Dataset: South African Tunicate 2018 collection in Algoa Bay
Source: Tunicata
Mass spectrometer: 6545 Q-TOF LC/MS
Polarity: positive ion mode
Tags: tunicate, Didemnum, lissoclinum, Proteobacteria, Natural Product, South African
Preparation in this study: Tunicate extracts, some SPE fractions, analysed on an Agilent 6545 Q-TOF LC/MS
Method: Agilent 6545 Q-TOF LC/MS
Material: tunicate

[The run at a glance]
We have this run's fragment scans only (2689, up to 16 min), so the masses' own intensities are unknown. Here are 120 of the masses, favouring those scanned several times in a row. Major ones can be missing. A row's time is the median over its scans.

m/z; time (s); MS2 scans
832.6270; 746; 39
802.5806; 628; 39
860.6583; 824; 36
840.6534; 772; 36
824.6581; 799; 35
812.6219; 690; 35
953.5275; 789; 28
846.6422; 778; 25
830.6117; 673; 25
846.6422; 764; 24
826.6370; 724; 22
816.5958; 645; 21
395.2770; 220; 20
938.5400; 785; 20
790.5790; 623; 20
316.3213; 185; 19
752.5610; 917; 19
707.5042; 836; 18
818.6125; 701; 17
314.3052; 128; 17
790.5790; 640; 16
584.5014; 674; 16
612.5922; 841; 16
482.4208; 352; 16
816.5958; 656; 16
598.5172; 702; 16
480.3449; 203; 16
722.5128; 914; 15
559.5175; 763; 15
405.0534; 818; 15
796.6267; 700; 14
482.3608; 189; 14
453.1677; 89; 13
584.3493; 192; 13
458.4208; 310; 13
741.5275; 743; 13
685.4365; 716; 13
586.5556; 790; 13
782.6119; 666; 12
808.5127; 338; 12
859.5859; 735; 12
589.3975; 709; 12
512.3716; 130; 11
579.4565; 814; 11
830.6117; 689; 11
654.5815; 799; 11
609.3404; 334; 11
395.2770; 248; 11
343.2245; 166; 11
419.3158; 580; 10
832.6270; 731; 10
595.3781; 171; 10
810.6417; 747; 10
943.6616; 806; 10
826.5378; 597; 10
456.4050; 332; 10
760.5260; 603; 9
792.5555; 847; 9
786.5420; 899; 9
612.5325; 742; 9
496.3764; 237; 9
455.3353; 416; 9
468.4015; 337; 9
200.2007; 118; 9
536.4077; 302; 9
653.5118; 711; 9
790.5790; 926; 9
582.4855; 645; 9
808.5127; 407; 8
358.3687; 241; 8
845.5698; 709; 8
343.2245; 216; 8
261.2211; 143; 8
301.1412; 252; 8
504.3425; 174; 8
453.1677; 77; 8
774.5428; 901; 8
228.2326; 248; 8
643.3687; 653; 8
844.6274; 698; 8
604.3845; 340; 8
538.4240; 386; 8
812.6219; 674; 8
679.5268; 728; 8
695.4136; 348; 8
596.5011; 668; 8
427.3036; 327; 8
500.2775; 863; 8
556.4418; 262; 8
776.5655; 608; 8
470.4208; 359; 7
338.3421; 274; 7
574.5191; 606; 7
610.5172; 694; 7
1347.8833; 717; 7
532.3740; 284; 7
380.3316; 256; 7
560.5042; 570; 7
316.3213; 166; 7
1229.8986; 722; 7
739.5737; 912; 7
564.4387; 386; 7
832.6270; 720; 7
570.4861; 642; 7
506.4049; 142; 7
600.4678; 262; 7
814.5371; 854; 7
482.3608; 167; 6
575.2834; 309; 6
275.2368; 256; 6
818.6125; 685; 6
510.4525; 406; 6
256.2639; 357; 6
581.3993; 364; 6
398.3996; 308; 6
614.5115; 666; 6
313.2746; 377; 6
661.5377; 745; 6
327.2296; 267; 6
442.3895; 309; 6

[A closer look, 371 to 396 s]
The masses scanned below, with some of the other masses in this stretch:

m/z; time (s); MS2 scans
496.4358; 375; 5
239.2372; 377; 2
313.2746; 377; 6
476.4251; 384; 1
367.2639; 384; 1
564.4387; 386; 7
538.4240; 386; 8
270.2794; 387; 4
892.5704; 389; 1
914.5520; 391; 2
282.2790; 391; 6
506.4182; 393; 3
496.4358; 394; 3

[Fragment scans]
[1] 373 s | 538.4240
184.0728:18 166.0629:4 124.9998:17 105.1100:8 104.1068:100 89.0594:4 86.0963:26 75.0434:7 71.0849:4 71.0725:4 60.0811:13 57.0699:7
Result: C28H61NO6P+; most likely C28H60NO6P as [M+H]+. No structure assigned. Class: Glycerophospholipids.
Peaks:
  124.9998 C2H6O4P+
  104.1068 C5H14NO+
  86.0963 C5H12N+
  75.0434 C3H7O2+
  71.0849 C5H11+
  60.0811 C3H10N+
  57.0699 C4H9+

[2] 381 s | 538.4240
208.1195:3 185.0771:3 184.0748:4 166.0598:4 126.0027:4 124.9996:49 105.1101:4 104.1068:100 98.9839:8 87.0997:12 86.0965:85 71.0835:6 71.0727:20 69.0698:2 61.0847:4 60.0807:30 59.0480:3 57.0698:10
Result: C28H61NO6P+; most likely C28H60NO6P as [M+H]+. No structure assigned.
Peaks:
  124.9996 C2H6O4P+
  104.1068 C5H14NO+
  98.9839 H4O4P+
  86.0965 C5H12N+
  60.0807 C3H10N+
  57.0698 C4H9+

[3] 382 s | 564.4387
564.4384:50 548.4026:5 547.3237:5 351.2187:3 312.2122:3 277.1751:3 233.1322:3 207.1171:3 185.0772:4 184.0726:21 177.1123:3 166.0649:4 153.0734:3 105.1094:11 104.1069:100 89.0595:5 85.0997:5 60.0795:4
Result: C30H63NO6P+; most likely C30H62NO6P as [M+H]+. No structure assigned. Class: Glycerophospholipids.
Peaks:
  564.4384 C30H63NO6P+ precursor
  104.1069 C5H14NO+

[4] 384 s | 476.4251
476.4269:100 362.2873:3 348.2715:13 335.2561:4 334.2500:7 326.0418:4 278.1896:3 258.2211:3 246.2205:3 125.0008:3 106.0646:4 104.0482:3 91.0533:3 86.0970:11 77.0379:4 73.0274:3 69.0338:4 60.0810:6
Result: By mass alone: 106.0646 C7H8N+, 91.0533 C7H7+, 86.0970 C5H12N+, 77.0379 C6H5+, 69.0338 C4H5O+, 60.0810 C3H10N+.

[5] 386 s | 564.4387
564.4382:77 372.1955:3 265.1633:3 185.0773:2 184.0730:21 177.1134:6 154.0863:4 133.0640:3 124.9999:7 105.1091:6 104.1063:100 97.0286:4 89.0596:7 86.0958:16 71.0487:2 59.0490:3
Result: C30H63NO6P+; most likely C30H62NO6P as [M+H]+. No structure assigned.
Peaks:
  564.4382 C30H63NO6P+ precursor
  124.9999 C2H6O4P+
  104.1063 C5H14NO+
  97.0286 C5H5O2+
  86.0958 C5H12N+

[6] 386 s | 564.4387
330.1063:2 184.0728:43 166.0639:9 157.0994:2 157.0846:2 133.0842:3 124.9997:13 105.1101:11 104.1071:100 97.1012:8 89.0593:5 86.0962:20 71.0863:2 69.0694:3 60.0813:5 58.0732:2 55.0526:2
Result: C30H63NO6P+; most likely C30H62NO6P as [M+H]+. No structure assigned.
Peaks:
  124.9997 C2H6O4P+
  104.1071 C5H14NO+
  97.1012 C7H13+
  86.0962 C5H12N+
  60.0813 C3H10N+

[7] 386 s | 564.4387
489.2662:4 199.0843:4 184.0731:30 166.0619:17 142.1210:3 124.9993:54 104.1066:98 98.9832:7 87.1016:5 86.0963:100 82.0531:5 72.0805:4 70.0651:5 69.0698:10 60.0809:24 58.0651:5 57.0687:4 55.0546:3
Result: C30H63NO6P+; most likely C30H62NO6P as [M+H]+. No structure assigned. Class: Glycerophospholipids.
Peaks:
  166.0619 C5H13NO3P+
  124.9993 C2H6O4P+
  104.1066 C5H14NO+
  98.9832 H4O4P+
  86.0963 C5H12N+
  70.0651 C4H8N+
  69.0698 C5H9+
  60.0809 C3H10N+
  58.0651 C3H8N+

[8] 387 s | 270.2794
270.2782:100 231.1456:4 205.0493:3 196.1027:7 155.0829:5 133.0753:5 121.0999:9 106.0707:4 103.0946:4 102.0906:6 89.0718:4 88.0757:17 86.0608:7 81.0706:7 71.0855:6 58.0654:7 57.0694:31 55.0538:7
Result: C17H36NO+; most likely C17H35NO as [M+H]+. No structure assigned.
Peaks:
  270.2782 C17H36NO+ precursor
  102.0906 C5H12NO+
  88.0757 C4H10NO+
  86.0608 C4H8NO+
  81.0706 C6H9+
  71.0855 C5H11+
  58.0654 C3H8N+
  57.0694 C4H9+
  55.0538 C4H7+
Candidates for C17H35NO [M+H]+, with the chance of each:
  4-tridecylmorpholine, CCCCCCCCCCCCCN1CCOCC1, p=0.46
  4-(10-methyldodecyl)morpholine, CCC(C)CCCCCCCCCN1CCOCC1, p=0.05
  4-(11-methyldodecyl)morpholine, CC(C)CCCCCCCCCCN1CCOCC1, p=0.04
  not listed, p=0.45

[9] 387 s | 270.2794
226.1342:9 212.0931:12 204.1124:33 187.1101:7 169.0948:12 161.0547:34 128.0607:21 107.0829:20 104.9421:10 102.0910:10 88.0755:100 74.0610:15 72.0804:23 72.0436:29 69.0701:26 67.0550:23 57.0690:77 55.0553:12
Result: Best ion formula, uncertain: C17H36NO+.
Peaks:
  102.0910 C5H12NO+
  88.0755 C4H10NO+
  72.0804 C4H10N+
  72.0436 C3H6NO+
  69.0701 C5H9+
  67.0550 C5H7+
  57.0690 C4H9+
Candidates for C17H35NO [M+H]+, with the chance of each:
  Capsi-amide, CC(=O)NCCCCCCCCCCCCC(C)C, p=0.12
  Heptadecanamide, CCCCCCCCCCCCCCCCC(N)=O, p=0.07
  not listed, p=0.81

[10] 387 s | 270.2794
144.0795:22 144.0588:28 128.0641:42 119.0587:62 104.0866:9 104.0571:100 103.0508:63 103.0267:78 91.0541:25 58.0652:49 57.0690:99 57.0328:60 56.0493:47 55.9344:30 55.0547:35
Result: Best ion formula, uncertain: C17H36NO+. Some main peaks are unassigned, so the spectrum may be mixed.

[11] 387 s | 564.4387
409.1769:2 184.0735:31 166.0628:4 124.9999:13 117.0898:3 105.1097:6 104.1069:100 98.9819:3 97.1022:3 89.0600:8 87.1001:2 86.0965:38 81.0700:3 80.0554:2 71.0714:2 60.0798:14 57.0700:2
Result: C30H63NO6P+; most likely C30H62NO6P as [M+H]+. No structure assigned. Class: Glycerophospholipids.
Peaks:
  124.9999 C2H6O4P+
  104.1069 C5H14NO+
  86.0965 C5H12N+
  60.0798 C3H10N+

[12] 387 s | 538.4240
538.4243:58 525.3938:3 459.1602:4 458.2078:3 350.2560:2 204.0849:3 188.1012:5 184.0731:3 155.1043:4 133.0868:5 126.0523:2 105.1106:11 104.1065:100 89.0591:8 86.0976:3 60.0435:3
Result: C28H61NO6P+; most likely C28H60NO6P as [M+H]+. No structure assigned. A better scan would help confirm this.
Peaks:
  538.4243 C28H61NO6P+ precursor
  104.1065 C5H14NO+

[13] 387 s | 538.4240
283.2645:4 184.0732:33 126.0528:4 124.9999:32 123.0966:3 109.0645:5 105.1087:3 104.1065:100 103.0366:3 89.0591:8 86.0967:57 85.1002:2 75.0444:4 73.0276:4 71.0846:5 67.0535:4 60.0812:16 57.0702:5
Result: C28H61NO6P+; most likely C28H60NO6P as [M+H]+. No structure assigned. Class: Glycerophospholipids.
Peaks:
  124.9999 C2H6O4P+
  109.0645 C7H9O+
  104.1065 C5H14NO+
  86.0967 C5H12N+
  75.0444 C3H7O2+
  71.0846 C5H11+
  60.0812 C3H10N+
  57.0702 C4H9+

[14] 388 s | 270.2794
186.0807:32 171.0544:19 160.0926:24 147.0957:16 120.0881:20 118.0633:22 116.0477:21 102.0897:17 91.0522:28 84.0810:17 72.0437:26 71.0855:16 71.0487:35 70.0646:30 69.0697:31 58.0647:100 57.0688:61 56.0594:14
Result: C17H36NO+; most likely C17H35NO as [M+H]+. No structure assigned.

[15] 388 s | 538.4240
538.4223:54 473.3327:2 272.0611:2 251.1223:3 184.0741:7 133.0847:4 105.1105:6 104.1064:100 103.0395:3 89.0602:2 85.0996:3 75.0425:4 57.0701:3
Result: C28H61NO6P+; most likely C28H60NO6P as [M+H]+. No structure assigned. Class: Glycerophospholipids.
Peaks:
  538.4223 C28H61NO6P+ precursor
  104.1064 C5H14NO+
Candidates for C28H60NO6P [M+H]+, with the chance of each:
  CC(C)CCCC(C)CCCC(C)CCCC(C)CCC(OP(=O)([O-])OCC[N+](C)(C)C)C(O)CO, p=0.06
  CCCCCCCCCCCCCCCCCCOCC(COP(=O)([O-])OCC[N+](C)(C)C)OCC, p=0.05
  CC(C)CCCC(C)CCCC(C)CCCC(C)CCOCC(O)COP(=O)([O-])OCC[N+](C)(C)C (in silico), p=0.03
  not listed, p=0.86

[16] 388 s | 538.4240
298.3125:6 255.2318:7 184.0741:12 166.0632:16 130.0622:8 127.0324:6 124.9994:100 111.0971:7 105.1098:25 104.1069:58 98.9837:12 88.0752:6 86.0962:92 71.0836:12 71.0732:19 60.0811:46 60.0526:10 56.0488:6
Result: C28H61NO6P+; most likely C28H60NO6P as [M+H]+. No structure assigned.
Peaks:
  255.2318 C16H31O2+
  166.0632 C5H13NO3P+
  124.9994 C2H6O4P+
  104.1069 C5H14NO+
  98.9837 H4O4P+
  88.0752 C4H10NO+
  86.0962 C5H12N+
  60.0811 C3H10N+
  56.0488 C3H6N+

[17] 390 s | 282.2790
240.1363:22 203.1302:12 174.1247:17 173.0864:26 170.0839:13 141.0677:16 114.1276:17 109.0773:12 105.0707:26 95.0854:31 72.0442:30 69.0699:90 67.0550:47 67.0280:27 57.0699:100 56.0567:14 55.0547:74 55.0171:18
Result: C18H36NO+; most likely C18H35NO as [M+H]+. No structure assigned.
Peaks:
  114.1276 C7H16N+
  105.0707 C8H9+
  95.0854 C7H11+
  72.0442 C3H6NO+
  69.0699 C5H9+
  67.0550 C5H7+
  57.0699 C4H9+
  55.0547 C4H7+
  55.0171 C3H3O+

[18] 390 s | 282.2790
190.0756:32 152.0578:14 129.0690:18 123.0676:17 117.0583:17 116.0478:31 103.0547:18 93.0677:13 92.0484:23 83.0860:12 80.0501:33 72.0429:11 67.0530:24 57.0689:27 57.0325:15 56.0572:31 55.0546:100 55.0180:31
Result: Ion formula C18H36NO+; adduct and structure open.

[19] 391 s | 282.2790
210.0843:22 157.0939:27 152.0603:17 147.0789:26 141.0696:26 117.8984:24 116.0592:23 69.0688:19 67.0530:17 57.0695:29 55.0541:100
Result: Ion formula C18H36NO+; adduct and structure open.

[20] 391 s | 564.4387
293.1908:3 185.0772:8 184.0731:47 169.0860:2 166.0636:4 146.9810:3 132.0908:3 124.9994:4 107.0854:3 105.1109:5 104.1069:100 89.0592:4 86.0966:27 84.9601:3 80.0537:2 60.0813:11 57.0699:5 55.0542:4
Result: C30H63NO6P+; most likely C30H62NO6P as [M+H]+. No structure assigned.
Peaks:
  166.0636 C5H13NO3P+
  124.9994 C2H6O4P+
  104.1069 C5H14NO+
  86.0966 C5H12N+
  60.0813 C3H10N+
  57.0699 C4H9+

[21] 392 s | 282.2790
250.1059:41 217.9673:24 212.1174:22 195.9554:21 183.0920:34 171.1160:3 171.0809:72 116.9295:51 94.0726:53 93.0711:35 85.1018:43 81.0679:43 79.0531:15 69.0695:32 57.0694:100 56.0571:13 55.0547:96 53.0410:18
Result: Ion formula C18H36NO+; adduct and structure open. Some main peaks are unassigned, so the spectrum may be mixed.

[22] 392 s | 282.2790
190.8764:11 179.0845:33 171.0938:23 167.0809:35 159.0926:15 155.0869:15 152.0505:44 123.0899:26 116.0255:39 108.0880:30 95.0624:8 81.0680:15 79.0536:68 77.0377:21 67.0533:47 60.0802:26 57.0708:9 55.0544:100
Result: Ion formula C18H36NO+; adduct and structure open.

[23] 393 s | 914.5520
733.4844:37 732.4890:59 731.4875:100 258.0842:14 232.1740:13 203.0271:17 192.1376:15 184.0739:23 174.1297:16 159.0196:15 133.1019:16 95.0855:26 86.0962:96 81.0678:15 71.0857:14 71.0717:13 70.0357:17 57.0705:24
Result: By mass alone: 133.1019 C10H13+, 95.0855 C7H11+, 86.0962 C5H12N+, 71.0857 C5H11+, 57.0705 C4H9+.

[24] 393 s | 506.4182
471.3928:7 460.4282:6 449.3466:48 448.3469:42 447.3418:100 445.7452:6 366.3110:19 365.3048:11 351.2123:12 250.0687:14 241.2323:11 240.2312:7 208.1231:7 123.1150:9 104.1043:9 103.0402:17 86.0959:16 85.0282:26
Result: Tentatively the lipid CAR 22:0 (C29H57NO4, [M+Na]+). This ion alone may not settle the call.
Peaks:
  447.3418 C26H48NaO4+ (loss of C3H9N)
  365.3048 C23H41O3+
  240.2312 C15H30NO+
  86.0959 C5H12N+
  85.0282 C4H5O2+

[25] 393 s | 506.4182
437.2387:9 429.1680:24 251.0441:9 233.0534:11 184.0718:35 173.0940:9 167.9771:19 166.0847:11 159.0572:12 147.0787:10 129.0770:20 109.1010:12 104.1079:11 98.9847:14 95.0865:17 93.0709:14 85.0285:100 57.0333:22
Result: By mass alone: 109.1010 C8H13+, 85.0285 C4H5O2+, 57.0333 C3H5O+.

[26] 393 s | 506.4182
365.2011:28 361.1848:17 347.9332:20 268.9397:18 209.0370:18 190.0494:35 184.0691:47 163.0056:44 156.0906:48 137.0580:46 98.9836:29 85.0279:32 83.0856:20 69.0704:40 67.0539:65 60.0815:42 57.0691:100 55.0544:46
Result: Tentatively the lipid CAR 22:0 (C29H57NO4, [M+Na]+). This ion alone may not settle the call.
Peaks:
  137.0580 C6H10NaO2+
  85.0279 C4H5O2+
  83.0856 C6H11+
  69.0704 C5H9+
  67.0539 C5H7+
  60.0815 C3H10N+
  57.0691 C4H9+
  55.0544 C4H7+

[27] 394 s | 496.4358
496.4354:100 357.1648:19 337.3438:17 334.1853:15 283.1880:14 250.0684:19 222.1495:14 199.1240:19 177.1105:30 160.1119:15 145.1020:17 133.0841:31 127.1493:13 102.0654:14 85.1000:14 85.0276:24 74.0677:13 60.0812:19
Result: Level 3: CAR 23:1 | C30H57NO4 | [M+H]+. The chain is known only by its carbons and double bonds.
Peaks:
  496.4354 C30H58NO4+ precursor
  222.1495 C13H20NO2+
  160.1119 C11H14N+
  145.1020 C11H13+
  85.0276 C4H5O2+
  60.0812 C3H10N+

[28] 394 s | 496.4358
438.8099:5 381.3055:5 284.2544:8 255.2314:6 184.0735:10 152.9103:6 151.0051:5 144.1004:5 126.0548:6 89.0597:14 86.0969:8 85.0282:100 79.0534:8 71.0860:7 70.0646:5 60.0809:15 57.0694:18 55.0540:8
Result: Probably CAR 23:1, C30H57NO4, as [M+H]+.
Peaks:
  255.2314 C16H31O2+
  126.0548 C6H8NO2+
  86.0969 C5H12N+
  85.0282 C4H5O2+
  79.0534 C6H7+
  71.0860 C5H11+
  70.0646 C4H8N+
  60.0809 C3H10N+
  57.0694 C4H9+
  55.0540 C4H7+

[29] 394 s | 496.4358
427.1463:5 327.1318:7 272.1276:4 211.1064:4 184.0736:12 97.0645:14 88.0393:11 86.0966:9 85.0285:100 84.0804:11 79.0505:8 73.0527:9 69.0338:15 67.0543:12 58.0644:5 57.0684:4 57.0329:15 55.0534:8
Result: Probably CAR 23:1, C30H57NO4, as [M+H]+.
Peaks:
  97.0645 C6H9O+
  88.0393 C3H6NO2+
  86.0966 C5H12N+
  85.0285 C4H5O2+
  84.0804 C5H10N+
  69.0338 C4H5O+
  67.0543 C5H7+
  58.0644 C3H8N+
  57.0329 C3H5O+
  55.0534 C4H7+

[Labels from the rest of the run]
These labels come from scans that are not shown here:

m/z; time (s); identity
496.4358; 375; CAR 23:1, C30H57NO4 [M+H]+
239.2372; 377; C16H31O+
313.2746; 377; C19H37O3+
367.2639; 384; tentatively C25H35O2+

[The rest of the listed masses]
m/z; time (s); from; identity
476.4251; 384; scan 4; unknown
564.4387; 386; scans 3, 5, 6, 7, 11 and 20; probably C30H62NO6P [M+H]+
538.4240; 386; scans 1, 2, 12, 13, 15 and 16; probably C28H60NO6P [M+H]+
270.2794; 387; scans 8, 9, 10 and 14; probably C17H35NO [M+H]+
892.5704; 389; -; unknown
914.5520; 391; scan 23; unknown
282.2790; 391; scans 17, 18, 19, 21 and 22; probably C18H35NO [M+H]+
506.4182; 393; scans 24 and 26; tentatively CAR 22:0, C29H57NO4 [M+Na]+
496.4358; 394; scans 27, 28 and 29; CAR 23:1, C30H57NO4 [M+H]+